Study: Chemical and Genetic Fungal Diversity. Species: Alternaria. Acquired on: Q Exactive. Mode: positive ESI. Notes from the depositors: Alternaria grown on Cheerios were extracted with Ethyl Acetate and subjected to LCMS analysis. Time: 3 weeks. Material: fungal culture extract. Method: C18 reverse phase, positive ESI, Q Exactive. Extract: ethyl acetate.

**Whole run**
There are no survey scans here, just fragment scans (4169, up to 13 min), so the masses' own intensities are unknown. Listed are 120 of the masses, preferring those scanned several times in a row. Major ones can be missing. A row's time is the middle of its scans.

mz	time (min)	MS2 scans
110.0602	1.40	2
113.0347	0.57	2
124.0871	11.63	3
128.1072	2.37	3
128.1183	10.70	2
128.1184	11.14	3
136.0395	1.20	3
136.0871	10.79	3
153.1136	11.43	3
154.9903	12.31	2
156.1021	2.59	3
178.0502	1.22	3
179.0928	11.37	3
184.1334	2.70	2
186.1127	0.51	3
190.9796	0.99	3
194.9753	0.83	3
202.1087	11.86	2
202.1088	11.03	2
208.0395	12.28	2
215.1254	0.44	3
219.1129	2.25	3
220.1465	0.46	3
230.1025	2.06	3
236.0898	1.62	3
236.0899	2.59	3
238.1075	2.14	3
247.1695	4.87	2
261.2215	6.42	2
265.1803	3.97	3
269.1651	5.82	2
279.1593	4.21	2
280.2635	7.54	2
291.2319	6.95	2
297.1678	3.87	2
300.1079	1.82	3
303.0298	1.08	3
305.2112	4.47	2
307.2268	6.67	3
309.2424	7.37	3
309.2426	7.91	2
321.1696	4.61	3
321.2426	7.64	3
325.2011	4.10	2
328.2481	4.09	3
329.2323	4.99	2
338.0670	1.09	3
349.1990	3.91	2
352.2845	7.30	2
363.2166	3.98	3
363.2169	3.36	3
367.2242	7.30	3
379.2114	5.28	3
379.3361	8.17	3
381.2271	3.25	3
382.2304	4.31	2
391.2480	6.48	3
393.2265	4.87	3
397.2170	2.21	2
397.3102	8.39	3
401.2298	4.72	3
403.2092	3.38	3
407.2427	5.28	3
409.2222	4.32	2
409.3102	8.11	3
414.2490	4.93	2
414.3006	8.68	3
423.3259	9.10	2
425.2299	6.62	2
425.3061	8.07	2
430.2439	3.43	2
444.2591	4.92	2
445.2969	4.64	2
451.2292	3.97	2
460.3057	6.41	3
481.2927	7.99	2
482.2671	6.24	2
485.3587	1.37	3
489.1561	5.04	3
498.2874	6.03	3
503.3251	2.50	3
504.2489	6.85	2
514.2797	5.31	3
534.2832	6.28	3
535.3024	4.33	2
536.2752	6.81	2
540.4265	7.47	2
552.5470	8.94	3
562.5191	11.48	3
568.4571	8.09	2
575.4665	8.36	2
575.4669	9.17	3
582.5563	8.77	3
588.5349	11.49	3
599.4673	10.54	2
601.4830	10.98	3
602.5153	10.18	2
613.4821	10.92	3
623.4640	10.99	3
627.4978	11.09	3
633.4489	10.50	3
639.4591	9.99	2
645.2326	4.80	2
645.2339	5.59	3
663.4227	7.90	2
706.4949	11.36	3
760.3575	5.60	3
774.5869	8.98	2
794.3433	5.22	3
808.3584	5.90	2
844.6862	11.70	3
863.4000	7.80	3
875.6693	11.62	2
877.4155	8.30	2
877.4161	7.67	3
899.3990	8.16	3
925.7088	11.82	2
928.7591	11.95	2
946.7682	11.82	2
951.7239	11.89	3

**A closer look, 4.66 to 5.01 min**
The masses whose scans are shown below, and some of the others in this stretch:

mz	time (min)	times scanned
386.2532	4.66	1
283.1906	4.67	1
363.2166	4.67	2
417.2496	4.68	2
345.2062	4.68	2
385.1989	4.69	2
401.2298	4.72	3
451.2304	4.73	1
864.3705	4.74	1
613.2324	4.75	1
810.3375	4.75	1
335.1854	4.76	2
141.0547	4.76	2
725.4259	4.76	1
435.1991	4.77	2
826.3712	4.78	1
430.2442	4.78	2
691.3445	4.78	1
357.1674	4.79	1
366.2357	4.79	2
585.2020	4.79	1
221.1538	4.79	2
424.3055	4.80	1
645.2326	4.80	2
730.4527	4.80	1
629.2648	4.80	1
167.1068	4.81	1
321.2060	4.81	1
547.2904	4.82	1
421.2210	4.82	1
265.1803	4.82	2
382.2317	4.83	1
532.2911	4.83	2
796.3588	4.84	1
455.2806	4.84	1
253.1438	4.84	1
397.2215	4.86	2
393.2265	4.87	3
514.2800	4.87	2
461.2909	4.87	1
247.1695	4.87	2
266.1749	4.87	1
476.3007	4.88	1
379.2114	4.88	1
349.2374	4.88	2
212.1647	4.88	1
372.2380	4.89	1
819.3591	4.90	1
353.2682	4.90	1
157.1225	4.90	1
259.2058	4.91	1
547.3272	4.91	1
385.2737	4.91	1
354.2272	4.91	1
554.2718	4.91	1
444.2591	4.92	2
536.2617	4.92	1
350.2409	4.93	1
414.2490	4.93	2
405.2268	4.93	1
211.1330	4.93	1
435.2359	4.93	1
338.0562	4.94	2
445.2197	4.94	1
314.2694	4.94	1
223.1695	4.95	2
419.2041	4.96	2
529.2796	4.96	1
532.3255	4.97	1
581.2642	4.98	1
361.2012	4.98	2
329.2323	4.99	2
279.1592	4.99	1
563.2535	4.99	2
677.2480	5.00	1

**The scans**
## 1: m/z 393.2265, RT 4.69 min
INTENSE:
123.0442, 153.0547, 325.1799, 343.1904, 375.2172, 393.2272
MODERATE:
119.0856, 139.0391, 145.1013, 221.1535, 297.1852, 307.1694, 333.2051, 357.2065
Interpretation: Assigned product ions: 375.2172 C22H31O5+, 343.1904 C21H27O4+, 153.0547 C8H9O3+. Ion formula C22H33O6+; adduct and structure open. (p = 1.00)

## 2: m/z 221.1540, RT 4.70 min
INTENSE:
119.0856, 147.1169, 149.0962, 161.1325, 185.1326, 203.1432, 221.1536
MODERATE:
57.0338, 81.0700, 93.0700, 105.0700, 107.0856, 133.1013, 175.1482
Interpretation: Fragment formulas: 203.1432 C14H19O+, 161.1325 C12H17+, 149.0962 C10H13O+, 119.0856 C9H11+. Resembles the [M+H-H2O]+ spectrum of Walleminone (C=C1CC(O)C(O)C(C)C(=O)CC2C1CC2(C)C, m/z 235.1693); the precursor differs by -CH2. That gives C14H21O2+. The link is tentative.

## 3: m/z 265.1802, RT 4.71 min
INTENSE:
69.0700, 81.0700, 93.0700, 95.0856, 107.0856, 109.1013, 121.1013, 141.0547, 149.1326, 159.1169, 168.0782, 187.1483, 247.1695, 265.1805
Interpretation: Fragments: 247.1695 C16H23O2+, 141.0547 C7H9O3+, 109.1013 C8H13+, 107.0856 C8H11+, 93.0700 C7H9+, 81.0700 C6H9+. Ion formula C16H25O3+; adduct and structure open. (p = 1.00)

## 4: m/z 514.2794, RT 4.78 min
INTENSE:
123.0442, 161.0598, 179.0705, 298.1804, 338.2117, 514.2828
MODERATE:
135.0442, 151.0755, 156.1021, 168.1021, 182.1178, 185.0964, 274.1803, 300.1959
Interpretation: Assigned ions: 338.2117 C22H28NO2+, 298.1804 C19H24NO2+, 179.0705 C10H11O3+, 161.0598 C10H9O2+. Ion formula C29H40NO7+; adduct and structure open. (p = 0.98)

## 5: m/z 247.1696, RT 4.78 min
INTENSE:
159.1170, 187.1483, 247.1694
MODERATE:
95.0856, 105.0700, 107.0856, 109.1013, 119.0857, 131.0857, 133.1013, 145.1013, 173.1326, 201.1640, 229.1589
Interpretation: Assigned ions: 187.1483 C14H19+, 173.1326 C13H17+, 159.1170 C12H15+, 145.1013 C11H13+. Ion formula C16H23O2+; adduct and structure open. (p = 1.00)

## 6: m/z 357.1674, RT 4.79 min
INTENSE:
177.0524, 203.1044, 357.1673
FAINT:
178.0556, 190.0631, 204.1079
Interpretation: Fragment formulas: 203.1044 C11H16NaO2+, 177.0524 C8H10NaO3+. C19H26NaO5+; most likely C19H26O5 as [M+Na]+. No structure assigned. (p = 0.92)

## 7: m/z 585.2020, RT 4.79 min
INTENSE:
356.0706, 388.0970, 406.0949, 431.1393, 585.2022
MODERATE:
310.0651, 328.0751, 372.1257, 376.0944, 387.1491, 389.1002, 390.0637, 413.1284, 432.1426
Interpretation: Formula only (level 4): ion C26H27F2N8O6+; adduct uncertain.

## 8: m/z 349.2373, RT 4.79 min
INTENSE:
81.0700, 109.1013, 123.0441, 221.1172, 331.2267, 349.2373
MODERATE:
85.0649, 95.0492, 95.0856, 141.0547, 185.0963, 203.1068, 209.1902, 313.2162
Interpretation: Assigned product ions: 221.1172 C13H17O3+, 81.0700 C6H9+. C21H33O4+; most likely C21H32O4 as [M+H]+. No structure assigned. (p = 0.81) Likely class: Prenol lipids.

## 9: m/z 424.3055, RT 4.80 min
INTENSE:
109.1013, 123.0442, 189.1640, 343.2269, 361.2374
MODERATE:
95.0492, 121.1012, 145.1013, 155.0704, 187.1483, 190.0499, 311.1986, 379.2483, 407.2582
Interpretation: Assigned product ions: 361.2374 C22H33O4+, 343.2269 C22H31O3+, 189.1640 C14H21+, 155.0704 C8H11O3+, 123.0442 C7H7O2+, 109.1013 C8H13+. Ion formula C24H42NO5+; adduct and structure open. (p = 1.00) Likely class: Prenol lipids.

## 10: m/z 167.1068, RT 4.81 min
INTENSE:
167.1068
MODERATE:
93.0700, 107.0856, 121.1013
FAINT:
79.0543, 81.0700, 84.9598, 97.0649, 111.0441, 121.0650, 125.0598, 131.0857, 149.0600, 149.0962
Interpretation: Ion formula C10H15O2+; adduct and structure open. (p = 1.00)

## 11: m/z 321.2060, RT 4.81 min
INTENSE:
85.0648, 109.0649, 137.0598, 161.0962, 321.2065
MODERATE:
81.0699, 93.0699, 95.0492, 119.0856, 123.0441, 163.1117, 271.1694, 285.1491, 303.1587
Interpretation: Assigned ions: 163.1117 C11H15O+, 161.0962 C11H13O+, 137.0598 C8H9O2+, 123.0441 C7H7O2+, 109.0649 C7H9O+, 85.0648 C5H9O+. Ion formula C19H29O4+; adduct and structure open. (p = 0.98)

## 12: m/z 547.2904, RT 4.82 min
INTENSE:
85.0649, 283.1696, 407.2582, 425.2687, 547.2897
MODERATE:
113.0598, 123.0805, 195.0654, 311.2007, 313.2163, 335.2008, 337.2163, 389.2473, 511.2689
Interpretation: Assigned product ions: 425.2687 C27H37O4+, 407.2582 C27H35O3+, 85.0649 C5H9O+. Tentative composition C30H43O9+. (p = 0.59)

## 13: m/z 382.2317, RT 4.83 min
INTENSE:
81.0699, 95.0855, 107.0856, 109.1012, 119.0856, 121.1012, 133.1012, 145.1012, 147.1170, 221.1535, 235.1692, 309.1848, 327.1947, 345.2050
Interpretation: By mass alone: 147.1170 C11H15+, 133.1012 C10H13+, 119.0856 C9H11+, 109.1012 C8H13+, 95.0855 C7H11+.

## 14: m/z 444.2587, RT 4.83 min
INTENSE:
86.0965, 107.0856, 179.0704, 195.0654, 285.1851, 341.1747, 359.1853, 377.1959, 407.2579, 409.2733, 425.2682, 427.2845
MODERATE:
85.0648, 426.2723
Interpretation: Fragment formulas: 377.1959 C21H29O6+, 359.1853 C21H27O5+, 341.1747 C21H25O4+, 179.0704 C10H11O3+. Tentative composition C22H38NO8+. (p = 0.78)

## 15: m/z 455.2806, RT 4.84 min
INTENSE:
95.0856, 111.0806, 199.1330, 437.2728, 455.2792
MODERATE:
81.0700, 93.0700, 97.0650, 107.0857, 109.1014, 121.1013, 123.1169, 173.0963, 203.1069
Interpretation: Peaks explained: 199.1330 C11H19O3+, 111.0806 C7H11O+, 107.0857 C8H11+, 95.0856 C7H11+. Ion formula C28H39O5+; adduct and structure open. (p = 0.99)

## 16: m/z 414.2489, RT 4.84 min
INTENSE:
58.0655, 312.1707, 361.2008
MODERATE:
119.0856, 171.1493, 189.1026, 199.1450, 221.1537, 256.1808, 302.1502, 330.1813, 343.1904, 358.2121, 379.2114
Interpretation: Assigned ions: 379.2114 C21H31O6+, 361.2008 C21H29O5+, 221.1537 C14H21O2+. Ion formula C21H36NO7+; adduct and structure open.

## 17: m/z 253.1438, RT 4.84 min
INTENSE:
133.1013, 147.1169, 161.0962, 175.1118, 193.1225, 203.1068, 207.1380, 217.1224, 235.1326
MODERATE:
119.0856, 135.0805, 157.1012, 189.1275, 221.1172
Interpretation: Fragments: 235.1326 C14H19O3+, 207.1380 C13H19O2+, 203.1068 C13H15O2+, 193.1225 C12H17O2+, 175.1118 C12H15O+, 161.0962 C11H13O+. C14H21O4+; most likely C14H20O4 as [M+H]+. No structure assigned. (p = 0.78)

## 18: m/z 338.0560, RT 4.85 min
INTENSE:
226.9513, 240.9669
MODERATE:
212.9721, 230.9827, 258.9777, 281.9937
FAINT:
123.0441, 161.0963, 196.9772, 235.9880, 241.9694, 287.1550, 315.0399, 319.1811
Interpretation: Likely inorganic or metal-containing ion. (p = 0.80)

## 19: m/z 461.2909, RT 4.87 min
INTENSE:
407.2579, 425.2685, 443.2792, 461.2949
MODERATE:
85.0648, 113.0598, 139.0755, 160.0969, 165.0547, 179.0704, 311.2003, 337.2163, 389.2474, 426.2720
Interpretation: Candidate ion formulas, none certain: C27H41O6+, score 0.76. Under C27H41O6+: fragments: 443.2792 C27H39O5+, 425.2685 C27H37O4+, 407.2579 C27H35O3+, 85.0648 C5H9O+.

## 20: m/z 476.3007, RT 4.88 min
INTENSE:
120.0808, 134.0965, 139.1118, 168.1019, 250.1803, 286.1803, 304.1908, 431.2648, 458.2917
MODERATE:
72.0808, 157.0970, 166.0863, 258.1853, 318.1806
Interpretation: Fragment formulas: 458.2917 C27H40NO5+, 304.1908 C18H26NO3+, 286.1803 C18H24NO2+, 139.1118 C9H15O+, 134.0965 C9H12N+, 120.0808 C8H10N+. Ion formula C27H42NO6+; adduct and structure open. (p = 0.96)

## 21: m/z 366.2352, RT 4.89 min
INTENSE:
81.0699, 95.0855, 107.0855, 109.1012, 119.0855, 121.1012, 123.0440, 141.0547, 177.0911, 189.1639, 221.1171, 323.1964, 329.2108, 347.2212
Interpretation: Tentative composition C21H33O5+. The selected precursor is its M+1 isotope peak. (p = 0.69)

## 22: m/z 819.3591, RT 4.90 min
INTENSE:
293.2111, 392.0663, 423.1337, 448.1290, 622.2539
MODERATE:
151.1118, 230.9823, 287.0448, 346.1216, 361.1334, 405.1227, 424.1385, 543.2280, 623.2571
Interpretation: By mass alone: 151.1118 C10H15O+.

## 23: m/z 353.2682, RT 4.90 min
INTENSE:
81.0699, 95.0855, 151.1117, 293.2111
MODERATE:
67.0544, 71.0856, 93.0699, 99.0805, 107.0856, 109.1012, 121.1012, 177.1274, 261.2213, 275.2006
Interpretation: Assigned ions: 293.2111 C18H29O3+, 151.1117 C10H15O+, 81.0699 C6H9+. Tentatively the lipid MG 18:3 (C21H36O4, [M+H]+). (p = 0.69)

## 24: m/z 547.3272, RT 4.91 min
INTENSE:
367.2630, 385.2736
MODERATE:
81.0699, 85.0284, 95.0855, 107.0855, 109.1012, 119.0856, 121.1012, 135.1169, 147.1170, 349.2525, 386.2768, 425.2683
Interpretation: Assigned ions: 385.2736 C25H37O3+, 367.2630 C25H35O2+. C31H47O8+; most likely C31H46O8 as [M+H]+. No structure assigned. (p = 0.85)

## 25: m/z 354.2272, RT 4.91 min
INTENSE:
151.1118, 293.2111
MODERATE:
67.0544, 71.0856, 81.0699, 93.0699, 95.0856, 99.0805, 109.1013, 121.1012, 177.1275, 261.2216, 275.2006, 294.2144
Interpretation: Fragment formulas: 293.2111 C18H29O3+, 151.1118 C10H15O+, 99.0805 C6H11O+, 95.0856 C7H11+, 81.0699 C6H9+, 71.0856 C5H11+. Tentative composition C19H32NO5+. (p = 0.77)

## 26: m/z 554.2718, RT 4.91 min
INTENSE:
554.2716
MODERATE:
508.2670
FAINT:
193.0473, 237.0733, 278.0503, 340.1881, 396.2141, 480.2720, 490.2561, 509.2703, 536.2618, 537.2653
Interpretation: Assigned product ions: 536.2618 C29H39NNaO7+, 508.2670 C28H39NNaO6+, 340.1881 C19H27NNaO3+. Tentative composition C29H41NNaO8+. (p = 0.54)

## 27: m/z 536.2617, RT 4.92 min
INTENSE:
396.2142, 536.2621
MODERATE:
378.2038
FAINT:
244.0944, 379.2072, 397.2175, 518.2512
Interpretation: Assigned product ions: 396.2142 C22H31NNaO4+, 378.2038 C22H29NNaO3+, 244.0944 C12H15NNaO3+. C29H39NNaO7+; most likely C29H39NO7 as [M+Na]+. No structure assigned. (p = 0.77)

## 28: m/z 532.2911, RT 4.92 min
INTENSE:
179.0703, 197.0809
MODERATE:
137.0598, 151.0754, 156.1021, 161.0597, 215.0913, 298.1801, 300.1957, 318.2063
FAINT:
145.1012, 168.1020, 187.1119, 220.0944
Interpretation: Assigned product ions: 318.2063 C19H28NO3+, 300.1957 C19H26NO2+, 197.0809 C10H13O4+, 179.0703 C10H11O3+. Tentative composition C29H42NO8+. (p = 0.78)

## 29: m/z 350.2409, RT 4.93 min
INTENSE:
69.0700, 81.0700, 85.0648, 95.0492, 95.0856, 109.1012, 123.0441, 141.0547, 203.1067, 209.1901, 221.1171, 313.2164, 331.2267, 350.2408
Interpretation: Ion formula C21H33O4+; adduct and structure open. The selected precursor is its M+1 isotope peak. (p = 0.98)

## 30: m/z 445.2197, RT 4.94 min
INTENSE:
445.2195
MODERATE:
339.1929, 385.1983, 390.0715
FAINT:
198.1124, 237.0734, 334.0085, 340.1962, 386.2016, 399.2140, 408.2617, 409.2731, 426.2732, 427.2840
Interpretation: Assigned product ions: 385.1983 C21H30NaO5+, 339.1929 C20H28NaO3+. C23H34NaO7+; most likely C23H34O7 as [M+Na]+. No structure assigned. (p = 0.98)

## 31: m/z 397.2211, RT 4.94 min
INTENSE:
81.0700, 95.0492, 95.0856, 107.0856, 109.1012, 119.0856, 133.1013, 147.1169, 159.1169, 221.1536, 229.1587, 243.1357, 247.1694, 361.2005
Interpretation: Fragment formulas: 247.1694 C16H23O2+, 229.1587 C16H21O+. Tentative composition C21H33O7+. (p = 0.87)

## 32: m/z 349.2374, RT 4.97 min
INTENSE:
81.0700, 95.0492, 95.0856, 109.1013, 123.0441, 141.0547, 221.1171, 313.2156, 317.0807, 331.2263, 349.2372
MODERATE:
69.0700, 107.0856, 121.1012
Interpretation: Assigned product ions: 331.2263 C21H31O3+, 313.2156 C21H29O2+, 221.1171 C13H17O3+, 123.0441 C7H7O2+, 109.1013 C8H13+, 81.0700 C6H9+. Ion formula C21H33O4+; adduct and structure open. (p = 1.00)

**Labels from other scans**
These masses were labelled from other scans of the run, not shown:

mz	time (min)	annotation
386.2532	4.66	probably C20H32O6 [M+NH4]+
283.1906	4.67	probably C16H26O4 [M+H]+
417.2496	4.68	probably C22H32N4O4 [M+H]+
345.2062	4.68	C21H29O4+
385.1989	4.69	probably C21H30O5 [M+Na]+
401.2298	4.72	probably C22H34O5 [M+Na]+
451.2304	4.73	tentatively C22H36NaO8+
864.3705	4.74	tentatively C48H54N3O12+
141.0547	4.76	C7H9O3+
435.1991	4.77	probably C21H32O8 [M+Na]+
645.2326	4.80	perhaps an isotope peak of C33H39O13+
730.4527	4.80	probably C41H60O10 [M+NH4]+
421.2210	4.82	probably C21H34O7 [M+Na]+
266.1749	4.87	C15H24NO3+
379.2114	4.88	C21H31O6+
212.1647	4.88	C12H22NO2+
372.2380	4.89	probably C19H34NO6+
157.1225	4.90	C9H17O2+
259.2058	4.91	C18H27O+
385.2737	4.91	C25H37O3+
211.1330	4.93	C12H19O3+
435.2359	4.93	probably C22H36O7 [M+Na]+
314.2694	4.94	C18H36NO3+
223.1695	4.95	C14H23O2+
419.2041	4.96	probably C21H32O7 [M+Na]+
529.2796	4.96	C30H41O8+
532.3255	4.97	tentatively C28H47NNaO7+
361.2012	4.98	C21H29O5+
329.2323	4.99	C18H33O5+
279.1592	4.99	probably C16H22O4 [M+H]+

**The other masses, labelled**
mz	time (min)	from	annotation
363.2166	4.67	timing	probably [M+H]+ of the molecule that gives 385.1989 (C21H30O5)
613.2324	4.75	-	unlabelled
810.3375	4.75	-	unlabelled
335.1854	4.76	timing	probably [M+H]+ of the molecule that gives 357.1674 (C19H26O5)
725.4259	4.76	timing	probably [2M+H]+ of the molecule that gives 385.1989 (C21H30O5)
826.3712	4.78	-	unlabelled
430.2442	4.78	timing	probably [M+NH4]+ of the molecule that gives 435.1991 (C21H32O8)
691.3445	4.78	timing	probably [2M+Na]+ of the molecule that gives 357.1674 (C19H26O5)
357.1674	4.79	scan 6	probably C19H26O5 [M+Na]+
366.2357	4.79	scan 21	perhaps an isotope peak of C21H33O5+
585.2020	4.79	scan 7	C26H27F2N8O6+
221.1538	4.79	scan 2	C14H21O2+, in a PEG-type series, so probably a contaminant
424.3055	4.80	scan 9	C24H42NO5+
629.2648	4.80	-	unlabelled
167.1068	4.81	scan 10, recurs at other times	C10H15O2+ (perhaps background, or a peak's tail)
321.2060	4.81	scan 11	C19H29O4+
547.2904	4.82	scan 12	tentatively C30H43O9+
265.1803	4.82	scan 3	C16H25O3+, in a PEG-type series, so probably a contaminant
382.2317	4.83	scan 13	unlabelled
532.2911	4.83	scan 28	tentatively C29H42NO8+
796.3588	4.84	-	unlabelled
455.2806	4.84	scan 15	C28H39O5+
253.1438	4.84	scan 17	probably C14H20O4 [M+H]+
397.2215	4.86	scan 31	tentatively C21H33O7+
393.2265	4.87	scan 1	C22H33O6+
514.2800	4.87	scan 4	C29H40NO7+
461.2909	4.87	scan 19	unlabelled
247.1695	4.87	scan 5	C16H23O2+
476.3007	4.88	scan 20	C27H42NO6+
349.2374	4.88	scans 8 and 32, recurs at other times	probably C21H32O4 [M+H]+ (perhaps background, or a peak's tail)
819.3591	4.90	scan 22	unlabelled
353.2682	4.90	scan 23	tentatively MG 18:3, C21H36O4 [M+H]+
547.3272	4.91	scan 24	probably C31H46O8 [M+H]+
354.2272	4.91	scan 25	tentatively C19H32NO5+
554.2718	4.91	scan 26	tentatively C29H41NNaO8+
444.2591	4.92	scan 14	tentatively C22H38NO8+
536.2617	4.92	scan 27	probably C29H39NO7 [M+Na]+
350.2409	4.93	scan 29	perhaps an isotope peak of C21H33O4+
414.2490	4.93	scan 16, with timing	probably [M+NH4]+ of the molecule that gives 419.2041 (C21H32O7)
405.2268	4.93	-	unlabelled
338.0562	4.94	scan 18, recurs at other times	probably an inorganic or metal-containing ion (perhaps background, or a peak's tail)
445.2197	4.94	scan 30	probably C23H34O7 [M+Na]+
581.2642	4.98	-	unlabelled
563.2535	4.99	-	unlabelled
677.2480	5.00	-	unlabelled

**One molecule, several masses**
- At 4.69 min, 3 masses probably come from one molecule, C21H30O5: 385.1989 [M+Na]+, 363.2166 [M+H]+ and 725.4259 [2M+H]+.
- At 4.77 min, 2 masses probably come from one molecule, C21H32O8: 435.1991 [M+Na]+ and 430.2442 [M+NH4]+.
- At 4.79 min, 3 masses probably come from one molecule, C19H26O5: 357.1674 [M+Na]+, 335.1854 [M+H]+ and 691.3445 [2M+Na]+.
- At 4.96 min, 2 masses probably come from one molecule, C21H32O7: 419.2041 [M+Na]+ and 414.2490 [M+NH4]+.